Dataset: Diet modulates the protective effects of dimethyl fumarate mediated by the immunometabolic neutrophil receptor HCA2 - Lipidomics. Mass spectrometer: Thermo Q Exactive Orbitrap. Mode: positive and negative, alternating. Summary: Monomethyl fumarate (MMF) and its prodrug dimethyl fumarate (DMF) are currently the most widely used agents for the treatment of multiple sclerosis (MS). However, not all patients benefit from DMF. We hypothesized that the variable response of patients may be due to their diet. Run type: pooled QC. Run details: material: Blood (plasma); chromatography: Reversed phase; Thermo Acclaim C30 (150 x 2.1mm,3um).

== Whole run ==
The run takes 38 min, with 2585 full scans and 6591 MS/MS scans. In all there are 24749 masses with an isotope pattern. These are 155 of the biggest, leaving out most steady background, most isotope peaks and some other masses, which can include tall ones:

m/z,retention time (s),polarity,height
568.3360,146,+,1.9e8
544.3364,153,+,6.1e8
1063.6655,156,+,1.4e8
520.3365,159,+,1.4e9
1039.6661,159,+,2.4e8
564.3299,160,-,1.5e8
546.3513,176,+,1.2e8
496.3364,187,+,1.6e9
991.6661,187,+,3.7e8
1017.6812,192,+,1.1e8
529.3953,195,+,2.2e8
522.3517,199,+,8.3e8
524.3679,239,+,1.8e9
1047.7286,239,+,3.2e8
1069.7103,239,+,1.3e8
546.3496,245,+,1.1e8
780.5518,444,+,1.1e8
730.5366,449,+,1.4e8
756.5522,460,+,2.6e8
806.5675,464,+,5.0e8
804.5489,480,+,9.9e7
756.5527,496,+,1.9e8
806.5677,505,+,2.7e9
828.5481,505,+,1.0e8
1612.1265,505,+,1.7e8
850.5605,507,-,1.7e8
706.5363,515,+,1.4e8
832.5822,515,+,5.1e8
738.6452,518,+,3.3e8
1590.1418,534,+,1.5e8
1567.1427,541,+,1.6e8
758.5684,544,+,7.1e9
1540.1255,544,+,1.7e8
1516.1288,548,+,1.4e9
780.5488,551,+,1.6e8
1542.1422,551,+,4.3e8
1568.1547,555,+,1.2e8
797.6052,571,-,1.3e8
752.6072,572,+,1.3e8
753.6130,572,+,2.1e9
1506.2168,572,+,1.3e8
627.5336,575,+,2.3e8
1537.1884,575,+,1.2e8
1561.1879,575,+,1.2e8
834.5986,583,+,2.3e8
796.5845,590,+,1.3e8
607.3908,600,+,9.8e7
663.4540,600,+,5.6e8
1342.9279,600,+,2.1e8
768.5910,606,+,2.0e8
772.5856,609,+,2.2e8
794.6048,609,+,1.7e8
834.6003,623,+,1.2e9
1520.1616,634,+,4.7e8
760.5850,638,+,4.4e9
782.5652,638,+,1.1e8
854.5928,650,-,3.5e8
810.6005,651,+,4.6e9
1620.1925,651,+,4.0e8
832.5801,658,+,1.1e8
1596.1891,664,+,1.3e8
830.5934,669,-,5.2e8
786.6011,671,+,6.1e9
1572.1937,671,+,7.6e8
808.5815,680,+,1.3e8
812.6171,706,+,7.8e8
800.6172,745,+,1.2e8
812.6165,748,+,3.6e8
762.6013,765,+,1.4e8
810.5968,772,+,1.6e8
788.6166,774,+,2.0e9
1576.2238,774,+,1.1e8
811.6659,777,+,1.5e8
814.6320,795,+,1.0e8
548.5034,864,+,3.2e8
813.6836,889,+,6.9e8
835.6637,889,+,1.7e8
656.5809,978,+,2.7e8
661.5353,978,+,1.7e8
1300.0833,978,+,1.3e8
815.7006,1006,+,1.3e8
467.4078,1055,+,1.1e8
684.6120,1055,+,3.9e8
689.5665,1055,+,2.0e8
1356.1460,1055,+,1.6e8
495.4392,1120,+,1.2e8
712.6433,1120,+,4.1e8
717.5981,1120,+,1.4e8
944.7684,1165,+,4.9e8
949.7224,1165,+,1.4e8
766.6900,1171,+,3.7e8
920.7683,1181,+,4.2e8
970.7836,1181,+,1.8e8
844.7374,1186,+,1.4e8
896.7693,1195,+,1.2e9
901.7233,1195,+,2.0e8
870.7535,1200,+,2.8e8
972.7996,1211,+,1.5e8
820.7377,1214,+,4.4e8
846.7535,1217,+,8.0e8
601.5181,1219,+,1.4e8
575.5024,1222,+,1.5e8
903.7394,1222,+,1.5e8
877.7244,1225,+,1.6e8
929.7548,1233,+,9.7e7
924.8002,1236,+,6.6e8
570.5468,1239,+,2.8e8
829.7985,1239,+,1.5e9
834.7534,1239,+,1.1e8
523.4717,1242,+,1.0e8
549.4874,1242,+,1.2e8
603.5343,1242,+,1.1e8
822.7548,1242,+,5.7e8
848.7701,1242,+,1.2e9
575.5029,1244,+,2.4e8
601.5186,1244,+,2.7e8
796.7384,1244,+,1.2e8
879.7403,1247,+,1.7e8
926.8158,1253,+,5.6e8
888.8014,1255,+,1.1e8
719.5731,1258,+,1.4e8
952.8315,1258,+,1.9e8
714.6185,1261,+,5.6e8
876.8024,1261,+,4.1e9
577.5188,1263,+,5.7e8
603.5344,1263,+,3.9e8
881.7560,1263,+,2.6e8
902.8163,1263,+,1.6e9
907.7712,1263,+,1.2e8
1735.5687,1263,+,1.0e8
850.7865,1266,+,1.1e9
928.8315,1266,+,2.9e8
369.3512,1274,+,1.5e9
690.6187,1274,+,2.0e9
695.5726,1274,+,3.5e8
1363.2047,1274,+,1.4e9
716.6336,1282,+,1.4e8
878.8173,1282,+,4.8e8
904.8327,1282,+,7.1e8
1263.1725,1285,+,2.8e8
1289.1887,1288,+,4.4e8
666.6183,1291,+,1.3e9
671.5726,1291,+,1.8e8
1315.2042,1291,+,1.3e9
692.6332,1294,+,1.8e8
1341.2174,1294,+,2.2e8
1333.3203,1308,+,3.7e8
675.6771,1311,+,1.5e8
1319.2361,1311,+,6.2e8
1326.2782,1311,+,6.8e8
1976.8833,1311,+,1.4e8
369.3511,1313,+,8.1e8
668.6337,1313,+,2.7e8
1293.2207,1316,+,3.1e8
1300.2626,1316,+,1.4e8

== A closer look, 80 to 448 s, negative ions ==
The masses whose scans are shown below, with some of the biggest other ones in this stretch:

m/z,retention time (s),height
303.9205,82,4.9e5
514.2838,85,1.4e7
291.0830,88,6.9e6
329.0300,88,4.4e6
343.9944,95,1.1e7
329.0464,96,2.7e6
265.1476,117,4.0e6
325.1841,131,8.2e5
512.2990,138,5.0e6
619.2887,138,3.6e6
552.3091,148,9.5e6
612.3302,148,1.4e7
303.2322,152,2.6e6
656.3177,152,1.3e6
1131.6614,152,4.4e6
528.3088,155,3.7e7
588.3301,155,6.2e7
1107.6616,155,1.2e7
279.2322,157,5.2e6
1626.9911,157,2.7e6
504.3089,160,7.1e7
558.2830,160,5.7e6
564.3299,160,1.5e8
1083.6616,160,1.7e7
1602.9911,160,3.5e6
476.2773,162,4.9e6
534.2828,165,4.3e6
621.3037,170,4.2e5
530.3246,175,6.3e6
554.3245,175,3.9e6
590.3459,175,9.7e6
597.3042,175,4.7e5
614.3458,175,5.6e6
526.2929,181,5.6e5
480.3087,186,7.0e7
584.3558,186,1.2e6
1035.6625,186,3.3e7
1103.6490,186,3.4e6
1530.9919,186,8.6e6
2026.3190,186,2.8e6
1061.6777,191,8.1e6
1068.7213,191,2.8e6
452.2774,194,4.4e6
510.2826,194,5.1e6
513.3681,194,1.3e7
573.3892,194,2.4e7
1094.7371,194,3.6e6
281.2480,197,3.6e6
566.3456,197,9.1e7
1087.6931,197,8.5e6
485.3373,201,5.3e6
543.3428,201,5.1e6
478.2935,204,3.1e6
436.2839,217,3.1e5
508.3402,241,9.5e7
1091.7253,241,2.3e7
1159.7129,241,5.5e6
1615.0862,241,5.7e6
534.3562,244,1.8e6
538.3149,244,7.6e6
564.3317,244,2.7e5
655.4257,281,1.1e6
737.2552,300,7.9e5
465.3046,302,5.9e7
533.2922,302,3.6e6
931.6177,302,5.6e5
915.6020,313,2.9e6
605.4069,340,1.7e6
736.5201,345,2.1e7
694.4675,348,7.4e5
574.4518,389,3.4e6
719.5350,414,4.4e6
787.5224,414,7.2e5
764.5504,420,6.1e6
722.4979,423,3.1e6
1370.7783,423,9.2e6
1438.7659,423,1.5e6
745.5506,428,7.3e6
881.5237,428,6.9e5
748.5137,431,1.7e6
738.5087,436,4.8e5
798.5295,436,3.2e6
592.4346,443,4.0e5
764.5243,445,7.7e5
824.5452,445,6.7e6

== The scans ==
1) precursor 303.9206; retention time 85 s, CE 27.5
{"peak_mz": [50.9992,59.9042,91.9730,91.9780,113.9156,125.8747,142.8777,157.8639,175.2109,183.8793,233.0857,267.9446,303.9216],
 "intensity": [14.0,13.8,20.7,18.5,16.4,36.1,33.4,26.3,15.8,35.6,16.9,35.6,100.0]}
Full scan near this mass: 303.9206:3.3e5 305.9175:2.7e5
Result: Likely inorganic or metal-containing ion. (p = 0.65)

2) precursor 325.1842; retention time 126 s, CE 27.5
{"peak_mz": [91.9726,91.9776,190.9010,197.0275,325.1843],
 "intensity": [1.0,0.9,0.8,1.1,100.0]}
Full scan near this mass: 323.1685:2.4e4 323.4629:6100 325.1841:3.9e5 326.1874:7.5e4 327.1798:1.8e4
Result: Likely formula C18H30O3S ([M-H]-, ion C18H29O3S-). (p = 0.96).
Fragment ions:
  197.0275 C9H9O3S- loss of C9H20
  325.1843 C18H29O3S- precursor
Ranked candidates for C18H30O3S [M-H]-:
  2-dodecylbenzenesulfonic acid, CCCCCCCCCCCCc1ccccc1S(=O)(=O)O: 21%
  4-dodecan-3-ylbenzenesulfonic acid, CCCCCCCCCC(CC)c1ccc(S(=O)(=O)O)cc1: 9%
  4-(2-methylundecan-2-yl)benzenesulfonic acid, CCCCCCCCCC(C)(C)c1ccc(S(=O)(=O)O)cc1: 7%
  4-dodecan-5-ylbenzenesulfonic acid, CCCCCCCC(CCCC)c1ccc(S(=O)(=O)O)cc1: 7%
  4-(2,4,4,6,6-pentamethylheptan-2-yl)benzenesulfonic acid, CC(C)(C)CC(C)(C)CC(C)(C)c1ccc(S(=O)(=O)O)cc1: 6%
  none of these: 50%

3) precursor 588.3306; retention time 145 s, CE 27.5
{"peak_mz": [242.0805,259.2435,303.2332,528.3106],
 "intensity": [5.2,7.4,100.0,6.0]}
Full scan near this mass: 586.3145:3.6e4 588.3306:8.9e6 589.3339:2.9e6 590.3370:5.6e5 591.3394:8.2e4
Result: Fragments are those of a lysophosphatidylcholine. Mass fits LPC 20:4, C28H50NO7P, as [M+HCOO]-.
Fragment ions:
  242.0805 C7H17NO6P-
  259.2435 C19H31-
  303.2332 C20H31O2-
  528.3106 C27H47NO7P- loss of C2H4O2

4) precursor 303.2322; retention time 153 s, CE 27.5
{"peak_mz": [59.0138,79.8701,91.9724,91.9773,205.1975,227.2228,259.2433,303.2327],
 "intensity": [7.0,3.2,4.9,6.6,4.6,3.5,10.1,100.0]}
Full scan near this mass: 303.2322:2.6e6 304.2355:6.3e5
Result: Comes out with scan 3, which has this ion among its fragments, so it may be a piece formed before the scan. Going by this scan only: [M-H]- of FA 20:4, C20H32O2. (p = 0.93).
Fragment ions:
  59.0138 C2H3O2-
  205.1975 C15H25- loss of C5H6O2
  259.2433 C19H31- loss of CO2
  303.2327 C20H31O2- precursor

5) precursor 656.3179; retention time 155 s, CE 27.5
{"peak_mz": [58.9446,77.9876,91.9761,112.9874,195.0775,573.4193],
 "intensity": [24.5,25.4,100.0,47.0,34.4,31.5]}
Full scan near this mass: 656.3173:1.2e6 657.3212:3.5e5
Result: Appears at about the same time as scan 3, and the two masses fit one molecule, C28H50NO7P, as [M+HCOO]- there and [M+HCOO+HCOONa]- here. The ion is then C30H52NNaO11P-.
Fragment ions:
  112.9874 C4HO4-

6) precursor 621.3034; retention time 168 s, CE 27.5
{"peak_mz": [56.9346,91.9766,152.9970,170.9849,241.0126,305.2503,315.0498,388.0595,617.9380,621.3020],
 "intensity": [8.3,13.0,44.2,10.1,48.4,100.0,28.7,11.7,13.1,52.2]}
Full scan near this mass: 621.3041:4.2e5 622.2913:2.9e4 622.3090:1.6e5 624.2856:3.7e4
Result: lysophosphatidylinositol; LPI 20:3; C29H51O12P; [M-H]-.
Fragment ions:
  152.9970 C3H6O5P-
  170.9849 C6H4O4P-
  241.0126 C6H10O8P-
  305.2503 C20H33O2-
  621.3020 C29H50O12P- precursor

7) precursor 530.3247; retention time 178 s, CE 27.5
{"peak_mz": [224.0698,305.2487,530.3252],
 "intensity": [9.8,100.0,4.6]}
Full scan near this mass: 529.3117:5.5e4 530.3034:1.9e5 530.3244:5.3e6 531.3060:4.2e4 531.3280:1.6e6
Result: Composition C27H49NO7P-; not identified further. (p = 0.96).
Fragment ions:
  224.0698 C7H15NO5P-
  305.2487 C20H33O2-
  530.3252 C27H49NO7P- precursor

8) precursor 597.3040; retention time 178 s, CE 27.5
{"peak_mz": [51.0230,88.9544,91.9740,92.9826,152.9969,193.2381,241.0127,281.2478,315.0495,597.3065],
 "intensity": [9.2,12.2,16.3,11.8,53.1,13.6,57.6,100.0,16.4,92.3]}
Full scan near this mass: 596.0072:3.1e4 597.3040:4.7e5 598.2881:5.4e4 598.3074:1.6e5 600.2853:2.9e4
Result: Lipid: LPI 18:1 (C27H51O12P, [M-H]-).
Fragment ions:
  51.0230 C4H3-
  152.9969 C3H6O5P-
  241.0127 C6H10O8P-
  281.2478 C18H33O2-
  597.3065 C27H50O12P- precursor

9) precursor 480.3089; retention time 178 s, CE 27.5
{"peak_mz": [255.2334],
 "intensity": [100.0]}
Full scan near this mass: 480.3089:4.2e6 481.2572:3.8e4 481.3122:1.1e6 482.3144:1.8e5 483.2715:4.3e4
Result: Likely formula C23H48NO7P ([M-H]-, ion C23H47NO7P-). (p = 0.98). Class: Glycerophospholipids.
Fragment ions:
  255.2334 C16H31O2-

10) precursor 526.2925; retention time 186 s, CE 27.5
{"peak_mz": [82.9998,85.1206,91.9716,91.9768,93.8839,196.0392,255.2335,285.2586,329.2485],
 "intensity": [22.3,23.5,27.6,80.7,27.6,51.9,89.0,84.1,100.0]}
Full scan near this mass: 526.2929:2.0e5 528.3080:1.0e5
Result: Composition C25H46NNaO7P-; not identified further. (p = 0.94). Class: Glycerophospholipids. This ion alone may not settle the call.
Fragment ions:
  255.2335 C16H31O2-

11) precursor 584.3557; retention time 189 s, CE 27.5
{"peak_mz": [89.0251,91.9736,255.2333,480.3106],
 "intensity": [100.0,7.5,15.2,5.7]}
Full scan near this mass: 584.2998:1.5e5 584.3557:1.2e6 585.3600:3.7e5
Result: Composition C27H55NO10P-; not identified further. This ion alone may not settle the call. (p = 0.96).
Fragment ions:
  89.0251 C3H5O3-
  255.2333 C16H31O2-
  480.3106 C23H47NO7P- loss of C4H8O3

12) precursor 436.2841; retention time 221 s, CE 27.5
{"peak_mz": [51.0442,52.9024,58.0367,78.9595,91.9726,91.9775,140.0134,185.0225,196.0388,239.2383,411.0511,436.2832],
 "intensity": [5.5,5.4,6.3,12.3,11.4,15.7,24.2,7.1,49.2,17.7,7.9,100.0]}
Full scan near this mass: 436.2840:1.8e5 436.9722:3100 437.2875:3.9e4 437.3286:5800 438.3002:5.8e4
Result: Composition C21H43NO6P-; not identified further. (p = 0.99).
Fragment ions:
  78.9595 O3P-
  185.0225 C4H10O6P-
  196.0388 C5H11NO5P-
  239.2383 C16H31O- loss of C5H12NO5P
  436.2832 C21H43NO6P- precursor

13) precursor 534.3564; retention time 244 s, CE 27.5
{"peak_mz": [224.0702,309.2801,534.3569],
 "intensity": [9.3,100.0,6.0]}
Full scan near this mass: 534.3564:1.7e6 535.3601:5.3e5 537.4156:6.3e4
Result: Composition C27H53NO7P-; not identified further. (p = 0.94).
Fragment ions:
  224.0702 C7H15NO5P-
  309.2801 C20H37O2-
  534.3569 C27H53NO7P- precursor

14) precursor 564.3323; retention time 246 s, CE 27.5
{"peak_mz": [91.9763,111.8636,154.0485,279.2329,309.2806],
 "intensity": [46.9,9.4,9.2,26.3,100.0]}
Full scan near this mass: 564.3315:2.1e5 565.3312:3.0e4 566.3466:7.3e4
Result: Tentative formulas, best first: C34H46NO6- 0.43; C27H51NO9P- 0.36.

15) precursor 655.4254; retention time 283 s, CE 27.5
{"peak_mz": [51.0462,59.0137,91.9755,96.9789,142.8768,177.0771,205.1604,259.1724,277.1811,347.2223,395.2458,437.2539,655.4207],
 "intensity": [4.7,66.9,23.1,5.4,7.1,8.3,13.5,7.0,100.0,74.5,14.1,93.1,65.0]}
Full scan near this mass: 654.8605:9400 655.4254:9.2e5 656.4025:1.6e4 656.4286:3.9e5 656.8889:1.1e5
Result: Likely formula C39H60O8 ([M-H]-, ion C39H59O8-). (p = 0.97).
Fragment ions:
  59.0137 C2H3O2-
  177.0771 C7H13O5-
  205.1604 C14H21O-
  259.1724 C17H23O2-
  277.1811 C17H25O3-
  347.2223 C21H31O4-
  395.2458 C22H35O6-
  437.2539 C24H37O7-
  655.4207 C39H59O8- precursor
Ranked candidates for C39H60O8 [M-H]-:
  CC(C)(C)c1cc(CCC(=O)OCC(CO)(CO)COC(=O)CCc2cc(C(C)(C)C)c(O)c(C(C)(C)C)c2)cc(C(C)(C)C)c1O: 57%
  none of these: 43%

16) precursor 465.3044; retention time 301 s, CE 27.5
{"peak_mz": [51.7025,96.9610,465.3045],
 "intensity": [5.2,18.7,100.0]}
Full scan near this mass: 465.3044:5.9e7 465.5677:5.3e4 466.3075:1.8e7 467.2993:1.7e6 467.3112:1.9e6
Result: Likely cholesterol sulfate, CC(C)CCCC(C)C1CCC2C3CC=C4CC(OS(=O)(=O)O)CCC4(C)C3CCC12C or a close isomer (C27H46O4S, [M-H]-). (p = 0.79).
Fragment ions:
  96.9610 HO4S-
  465.3045 C27H45O4S- precursor
Ranked candidates for C27H46O4S [M-H]-:
  cholesterol sulfate, CC(C)CCCC(C)C1CCC2C3CC=C4CC(OS(=O)(=O)O)CCC4(C)C3CCC12C: 41%
  CC(CCC(C)(C)C)C1CCC2C3CC=C4CC(OS(=O)(=O)O)CCC4(C)C3CCC12C: 5%
  none of these: 54%

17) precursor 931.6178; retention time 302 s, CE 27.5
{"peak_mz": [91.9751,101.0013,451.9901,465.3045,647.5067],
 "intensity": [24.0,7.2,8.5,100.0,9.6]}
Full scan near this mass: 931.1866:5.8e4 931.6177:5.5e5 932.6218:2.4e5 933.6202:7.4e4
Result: Comes out with scan 16, and together they fit one molecule, C27H46O4S, as [M-H]- there and [2M-H]- here. That would make the ion C54H91O8S2-.

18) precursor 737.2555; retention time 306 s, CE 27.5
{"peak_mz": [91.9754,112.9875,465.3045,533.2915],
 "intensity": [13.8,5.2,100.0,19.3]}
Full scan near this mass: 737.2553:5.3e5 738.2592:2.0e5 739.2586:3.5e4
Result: Tentative formulas, best first: C35H46O15P- 0.32.

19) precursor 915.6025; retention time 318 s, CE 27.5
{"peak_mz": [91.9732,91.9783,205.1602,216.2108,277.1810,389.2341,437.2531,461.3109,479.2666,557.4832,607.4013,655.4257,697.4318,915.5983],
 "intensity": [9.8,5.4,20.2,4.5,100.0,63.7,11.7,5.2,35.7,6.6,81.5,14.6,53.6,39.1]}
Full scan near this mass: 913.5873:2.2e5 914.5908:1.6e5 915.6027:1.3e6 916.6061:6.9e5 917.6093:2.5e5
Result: Likely formula C56H84O10 ([M-H]-, ion C56H83O10-). (p = 0.96).
Fragment ions:
  205.1602 C14H21O-
  277.1810 C17H25O3-
  389.2341 C23H33O5-
  479.2666 C26H39O8-
  557.4832 C33H65O6-
  607.4013 C38H55O6-
  655.4257 C39H59O8-
  697.4318 C41H61O9-
  915.5983 C56H83O10- precursor
Ranked candidates for C56H84O10 [M-H]-:
  CC(C)(C)c1cc(CCC(=O)OCC(CO)(COC(=O)CCc2cc(C(C)(C)C)c(O)c(C(C)(C)C)c2)COC(=O)CCc2cc(C(C)(C)C)c(O)c(C(C)(C)C)c2)cc(C(C)(C)C)c1O: 56%
  none of these: 44%

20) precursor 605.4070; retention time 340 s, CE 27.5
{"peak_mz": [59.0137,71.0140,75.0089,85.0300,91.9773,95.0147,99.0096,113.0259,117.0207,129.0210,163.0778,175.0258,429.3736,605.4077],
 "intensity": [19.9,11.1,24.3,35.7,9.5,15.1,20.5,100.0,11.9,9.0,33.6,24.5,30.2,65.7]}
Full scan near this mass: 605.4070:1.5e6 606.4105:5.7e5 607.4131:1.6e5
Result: Composition C35H57O8-; not identified further. (p = 1.00).
Fragment ions:
  59.0137 C2H3O2-
  71.0140 C3H3O2-
  75.0089 C2H3O3-
  85.0300 C4H5O2-
  95.0147 C5H3O2-
  99.0096 C4H3O3-
  113.0259 C5H5O3-
  117.0207 C4H5O4-
  129.0210 C5H5O4-
  163.0778 C10H11O2-
  175.0258 C6H7O6-
  429.3736 C29H49O2- loss of C6H8O6
  605.4077 C35H57O8- precursor

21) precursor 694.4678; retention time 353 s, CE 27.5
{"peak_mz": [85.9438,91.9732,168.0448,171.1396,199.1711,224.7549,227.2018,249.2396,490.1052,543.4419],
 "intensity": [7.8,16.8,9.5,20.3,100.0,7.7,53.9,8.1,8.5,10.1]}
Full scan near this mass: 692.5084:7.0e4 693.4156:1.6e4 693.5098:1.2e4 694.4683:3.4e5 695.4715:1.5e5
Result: Likely formula C34H68NO8P ([M+HCOO]-, ion C35H69NO10P-). (p = 0.94).
Fragment ions:
  171.1396 C10H19O2-
  199.1711 C12H23O2-
  227.2018 C14H27O2-

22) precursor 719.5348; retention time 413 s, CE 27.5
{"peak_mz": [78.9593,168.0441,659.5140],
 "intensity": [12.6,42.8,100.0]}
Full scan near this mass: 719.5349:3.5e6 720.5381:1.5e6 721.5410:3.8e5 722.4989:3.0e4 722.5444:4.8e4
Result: Probably SM 32:1;O2, C37H75N2O6P, as [M+HCOO]-. (p = 0.87).
Fragment ions:
  78.9593 O3P-
  168.0441 C4H11NO4P-
  659.5140 C36H72N2O6P- loss of C2H4O2

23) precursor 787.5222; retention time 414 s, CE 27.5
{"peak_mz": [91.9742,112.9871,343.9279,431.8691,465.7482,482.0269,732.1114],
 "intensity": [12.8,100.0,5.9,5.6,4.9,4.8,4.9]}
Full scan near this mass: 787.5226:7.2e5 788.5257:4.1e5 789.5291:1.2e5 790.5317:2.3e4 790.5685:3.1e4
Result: Elutes with scan 22, and the two masses fit one molecule, C37H75N2O6P, as [M+HCOO]- there and [M+HCOO+HCOONa]- here. The ion is then C39H77N2NaO10P-.

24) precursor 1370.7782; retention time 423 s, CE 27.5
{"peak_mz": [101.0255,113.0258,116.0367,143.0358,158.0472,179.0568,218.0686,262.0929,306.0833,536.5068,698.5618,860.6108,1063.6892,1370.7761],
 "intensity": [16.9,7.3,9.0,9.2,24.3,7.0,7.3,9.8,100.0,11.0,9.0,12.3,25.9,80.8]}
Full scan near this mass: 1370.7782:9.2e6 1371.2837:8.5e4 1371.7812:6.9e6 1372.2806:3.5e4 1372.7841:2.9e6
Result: Composition C65H116N3O27-; not identified further. (p = 0.93).
Fragment ions:
  101.0255 C4H5O3-
  113.0258 C5H5O3-
  116.0367 C4H6NO3-
  143.0358 C6H7O4-
  158.0472 C6H8NO4-
  179.0568 C6H11O6-
  218.0686 C8H12NO6-
  262.0929 C10H16NO7-
  306.0833 C11H16NO9-
  1370.7761 C65H116N3O27- precursor

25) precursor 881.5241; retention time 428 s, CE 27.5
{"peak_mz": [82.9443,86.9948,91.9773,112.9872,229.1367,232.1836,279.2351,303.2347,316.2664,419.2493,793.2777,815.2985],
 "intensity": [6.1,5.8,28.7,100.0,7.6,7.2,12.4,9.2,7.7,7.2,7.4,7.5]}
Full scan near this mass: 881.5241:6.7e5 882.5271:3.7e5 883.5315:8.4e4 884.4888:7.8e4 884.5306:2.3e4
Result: Tentative composition C47H78O13P-. A better scan would help confirm this. (p = 0.73).
Fragment ions:
  112.9872 C4HO4-
  279.2351 C18H31O2-
  303.2347 C20H31O2-

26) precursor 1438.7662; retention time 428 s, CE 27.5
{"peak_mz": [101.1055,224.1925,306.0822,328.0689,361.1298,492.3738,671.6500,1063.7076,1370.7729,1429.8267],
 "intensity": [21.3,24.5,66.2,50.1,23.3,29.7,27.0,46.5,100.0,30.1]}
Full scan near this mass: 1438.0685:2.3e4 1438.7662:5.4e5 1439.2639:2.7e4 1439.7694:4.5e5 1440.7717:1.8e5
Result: [M-H+HCOONa]- of C65H117N3O27; a weak lead is CCCCCCCCCCCCCC=CC(O)C(COC1OC(CO)C(OC2OC(CO)C(OC3OC(CO)C(O)C(O)C3NC(C)=O)C(OC3(C(=O)O)CC(O)C(NC(=O)CO)C(C(O)C(O)CO)O3)C2O)C(O)C1O)NC(=O)CCCCCCCCCCCCCCC or something close to it. This ion alone may not settle the call. (p = 0.52)

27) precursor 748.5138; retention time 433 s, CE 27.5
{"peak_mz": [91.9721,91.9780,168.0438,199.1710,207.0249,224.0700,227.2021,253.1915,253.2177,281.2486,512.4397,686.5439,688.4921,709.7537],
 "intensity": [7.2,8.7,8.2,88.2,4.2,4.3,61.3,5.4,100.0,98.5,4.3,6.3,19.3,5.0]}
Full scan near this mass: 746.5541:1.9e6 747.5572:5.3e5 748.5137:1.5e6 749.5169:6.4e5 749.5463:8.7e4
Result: phosphatidylcholine; PC 30:1; C38H74NO8P; [M+HCOO]-.
Fragment ions:
  168.0438 C4H11NO4P-
  199.1710 C12H23O2-
  224.0700 C7H15NO5P-
  227.2021 C14H27O2-
  253.2177 C16H29O2-
  281.2486 C18H33O2-
  688.4921 C37H71NO8P- loss of C2H4O2

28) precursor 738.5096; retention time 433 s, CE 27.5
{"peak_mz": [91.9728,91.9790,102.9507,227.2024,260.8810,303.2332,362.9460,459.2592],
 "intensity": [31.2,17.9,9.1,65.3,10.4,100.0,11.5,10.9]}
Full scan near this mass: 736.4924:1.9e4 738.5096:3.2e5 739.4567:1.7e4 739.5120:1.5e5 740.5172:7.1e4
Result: Tentative composition C41H73NO8P-. This ion alone may not settle the call. (p = 0.66).
Fragment ions:
  227.2024 C14H27O2-
  303.2332 C20H31O2-

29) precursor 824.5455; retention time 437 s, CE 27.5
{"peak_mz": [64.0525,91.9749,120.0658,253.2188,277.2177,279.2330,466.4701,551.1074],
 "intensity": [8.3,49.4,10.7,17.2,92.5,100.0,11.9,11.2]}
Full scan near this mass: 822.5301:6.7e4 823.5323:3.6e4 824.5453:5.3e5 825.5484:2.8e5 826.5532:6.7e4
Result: [M+HCOO]- of PC 36:5, C44H78NO8P. (p = 0.95).
Fragment ions:
  120.0658 C4H10NO3-
  253.2188 C16H29O2-
  277.2177 C18H29O2-
  279.2330 C18H31O2-

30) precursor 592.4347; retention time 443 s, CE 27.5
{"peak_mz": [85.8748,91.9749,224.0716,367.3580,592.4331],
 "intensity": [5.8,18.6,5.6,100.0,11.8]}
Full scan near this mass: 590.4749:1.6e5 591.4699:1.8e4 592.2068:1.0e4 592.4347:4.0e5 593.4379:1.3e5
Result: Tentative composition C31H63NO7P-. (p = 0.60).
Fragment ions:
  367.3580 C24H47O2-
  592.4331 C31H63NO7P- precursor
Ranked candidates for C31H64NO7P [M-H]-:
  CCCCCCCCCCCCCCCCCCCCCCCC(=O)OCC(O)COP(=O)(O)OCCN(C)C: 42%
  none of these: 58%

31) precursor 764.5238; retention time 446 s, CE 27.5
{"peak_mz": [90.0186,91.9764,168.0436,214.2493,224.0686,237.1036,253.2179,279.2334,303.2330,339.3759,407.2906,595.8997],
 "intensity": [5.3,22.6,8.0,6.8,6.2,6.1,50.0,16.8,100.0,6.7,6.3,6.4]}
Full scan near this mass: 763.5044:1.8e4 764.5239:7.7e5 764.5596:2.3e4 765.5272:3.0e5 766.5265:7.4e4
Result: Likely formula C43H76NO8P ([M-H]-, ion C43H75NO8P-). (p = 0.96).
Fragment ions:
  168.0436 C4H11NO4P-
  224.0686 C7H15NO5P-
  253.2179 C16H29O2-
  279.2334 C18H31O2-
  303.2330 C20H31O2-

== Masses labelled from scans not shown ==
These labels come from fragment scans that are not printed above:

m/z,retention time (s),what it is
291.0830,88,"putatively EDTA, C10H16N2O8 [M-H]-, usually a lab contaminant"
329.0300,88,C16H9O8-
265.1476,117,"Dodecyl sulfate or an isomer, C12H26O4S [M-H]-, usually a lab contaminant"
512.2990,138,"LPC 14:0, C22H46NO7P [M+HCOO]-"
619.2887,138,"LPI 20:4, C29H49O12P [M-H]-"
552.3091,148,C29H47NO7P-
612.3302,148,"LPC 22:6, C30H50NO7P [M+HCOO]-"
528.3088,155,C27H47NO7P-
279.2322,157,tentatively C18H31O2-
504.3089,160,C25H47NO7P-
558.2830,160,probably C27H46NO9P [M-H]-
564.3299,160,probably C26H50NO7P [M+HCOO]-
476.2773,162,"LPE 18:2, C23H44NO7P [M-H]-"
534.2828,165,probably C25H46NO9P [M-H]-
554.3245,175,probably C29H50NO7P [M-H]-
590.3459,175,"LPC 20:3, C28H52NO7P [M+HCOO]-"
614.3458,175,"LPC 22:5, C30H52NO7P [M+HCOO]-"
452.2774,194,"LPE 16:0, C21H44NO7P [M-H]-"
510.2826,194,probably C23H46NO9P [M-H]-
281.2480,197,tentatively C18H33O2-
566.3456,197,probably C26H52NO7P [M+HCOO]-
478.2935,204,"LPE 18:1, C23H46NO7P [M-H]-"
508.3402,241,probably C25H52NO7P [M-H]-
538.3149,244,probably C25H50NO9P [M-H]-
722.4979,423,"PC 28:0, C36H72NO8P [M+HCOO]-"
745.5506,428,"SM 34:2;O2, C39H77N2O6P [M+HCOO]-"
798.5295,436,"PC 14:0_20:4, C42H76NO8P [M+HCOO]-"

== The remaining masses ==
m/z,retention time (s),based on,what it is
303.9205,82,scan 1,probably an inorganic or metal-containing ion
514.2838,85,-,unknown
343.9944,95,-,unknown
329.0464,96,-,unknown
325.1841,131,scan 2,probably C18H30O3S [M-H]-
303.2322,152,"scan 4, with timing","FA 20:4, C20H32O2 [M-H]-, though it may just be an in-source fragment of the molecule that gives 588.3301 (LPC 20:4)"
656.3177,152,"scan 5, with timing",probably [M+HCOO+HCOONa]- of the molecule that gives 588.3301 (LPC 20:4)
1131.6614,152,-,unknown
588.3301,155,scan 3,"LPC 20:4, C28H50NO7P [M+HCOO]-"
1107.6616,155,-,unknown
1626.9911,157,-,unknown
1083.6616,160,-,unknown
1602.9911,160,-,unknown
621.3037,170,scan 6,"LPI 20:3, C29H51O12P [M-H]-"
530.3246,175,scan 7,C27H49NO7P-
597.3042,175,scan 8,"LPI 18:1, C27H51O12P [M-H]-"
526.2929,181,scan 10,probably C25H46NNaO7P-
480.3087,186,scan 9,probably C23H48NO7P [M-H]-
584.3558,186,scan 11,probably C27H55NO10P-
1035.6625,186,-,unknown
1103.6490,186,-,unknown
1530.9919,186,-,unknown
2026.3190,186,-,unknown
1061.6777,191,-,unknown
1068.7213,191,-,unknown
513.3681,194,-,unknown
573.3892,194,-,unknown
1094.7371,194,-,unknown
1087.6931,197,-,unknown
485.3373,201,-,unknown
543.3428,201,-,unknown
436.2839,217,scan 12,C21H43NO6P-
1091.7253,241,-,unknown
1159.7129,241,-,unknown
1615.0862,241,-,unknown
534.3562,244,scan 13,C27H53NO7P-
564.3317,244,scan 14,unknown
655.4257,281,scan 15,probably C39H60O8 [M-H]-
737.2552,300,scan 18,unknown
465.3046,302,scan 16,"likely cholesterol sulfate or an isomer, C27H46O4S [M-H]-"
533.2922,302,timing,probably [M-H+HCOONa]- of the molecule that gives 465.3046 (likely cholesterol sulfate or an isomer)
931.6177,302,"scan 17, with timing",probably [2M-H]- of the molecule that gives 465.3046 (likely cholesterol sulfate or an isomer)
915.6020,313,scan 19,probably C56H84O10 [M-H]-
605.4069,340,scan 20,C35H57O8-
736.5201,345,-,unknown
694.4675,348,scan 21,probably C34H68NO8P [M+HCOO]-
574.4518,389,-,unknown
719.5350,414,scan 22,"likely SM 32:1;O2, C37H75N2O6P [M+HCOO]-"
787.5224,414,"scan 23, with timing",probably [M+HCOO+HCOONa]- of the molecule that gives 719.5350 (likely SM 32:1;O2)
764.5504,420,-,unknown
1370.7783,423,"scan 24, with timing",probably [M-H]- of the molecule that gives 1438.7659 (C65H117N3O27)
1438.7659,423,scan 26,"tentatively CCCCCCCCCCCCCC=CC(O)C(COC1OC(CO)C(OC2OC(CO)C(OC3OC(CO)C(O)C(O)C3NC(C)=O)C(OC3(C(=O)O)CC(O)C(NC(=O)CO)C(C(O)C(O)CO)O3)C2O)C(O)C1O)NC(=O)CCCCCCCCCCCCCCC or an isomer, C65H117N3O27 [M-H+HCOONa]-"
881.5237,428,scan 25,tentatively C47H78O13P-
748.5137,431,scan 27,"PC 30:1, C38H74NO8P [M+HCOO]-"
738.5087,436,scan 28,tentatively C41H73NO8P-
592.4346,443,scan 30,tentatively C31H63NO7P-
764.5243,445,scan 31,probably C43H76NO8P [M-H]-
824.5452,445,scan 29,"PC 36:5, C44H78NO8P [M+HCOO]-"

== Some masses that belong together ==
- At 155 s, 2 masses probably come from one molecule, LPC 20:4 (C28H50NO7P): 588.3301 [M+HCOO]- and 656.3177 [M+HCOO+HCOONa]-.
- At 302 s, 3 masses probably come from one molecule, likely cholesterol sulfate or an isomer (C27H46O4S): 465.3046 [M-H]-, 533.2922 [M-H+HCOONa]- and 931.6177 [2M-H]-.
- At 414 s, 2 masses probably come from one molecule, likely SM 32:1;O2 (C37H75N2O6P): 719.5350 [M+HCOO]- and 787.5224 [M+HCOO+HCOONa]-.
- At 423 s, 2 masses probably come from one molecule, tentatively CCCCCCCCCCCCCC=CC(O)C(COC1OC(CO)C(OC2OC(CO)C(OC3OC(CO)C(O)C(O)C3NC(C)=O)C(OC3(C(=O)O)CC(O)C(NC(=O)CO)C(C(O)C(O)CO)O3)C2O)C(O)C1O)NC(=O)CCCCCCCCCCCCCCC or an isomer (C65H117N3O27): 1438.7659 [M-H+HCOONa]- and 1370.7783 [M-H]-.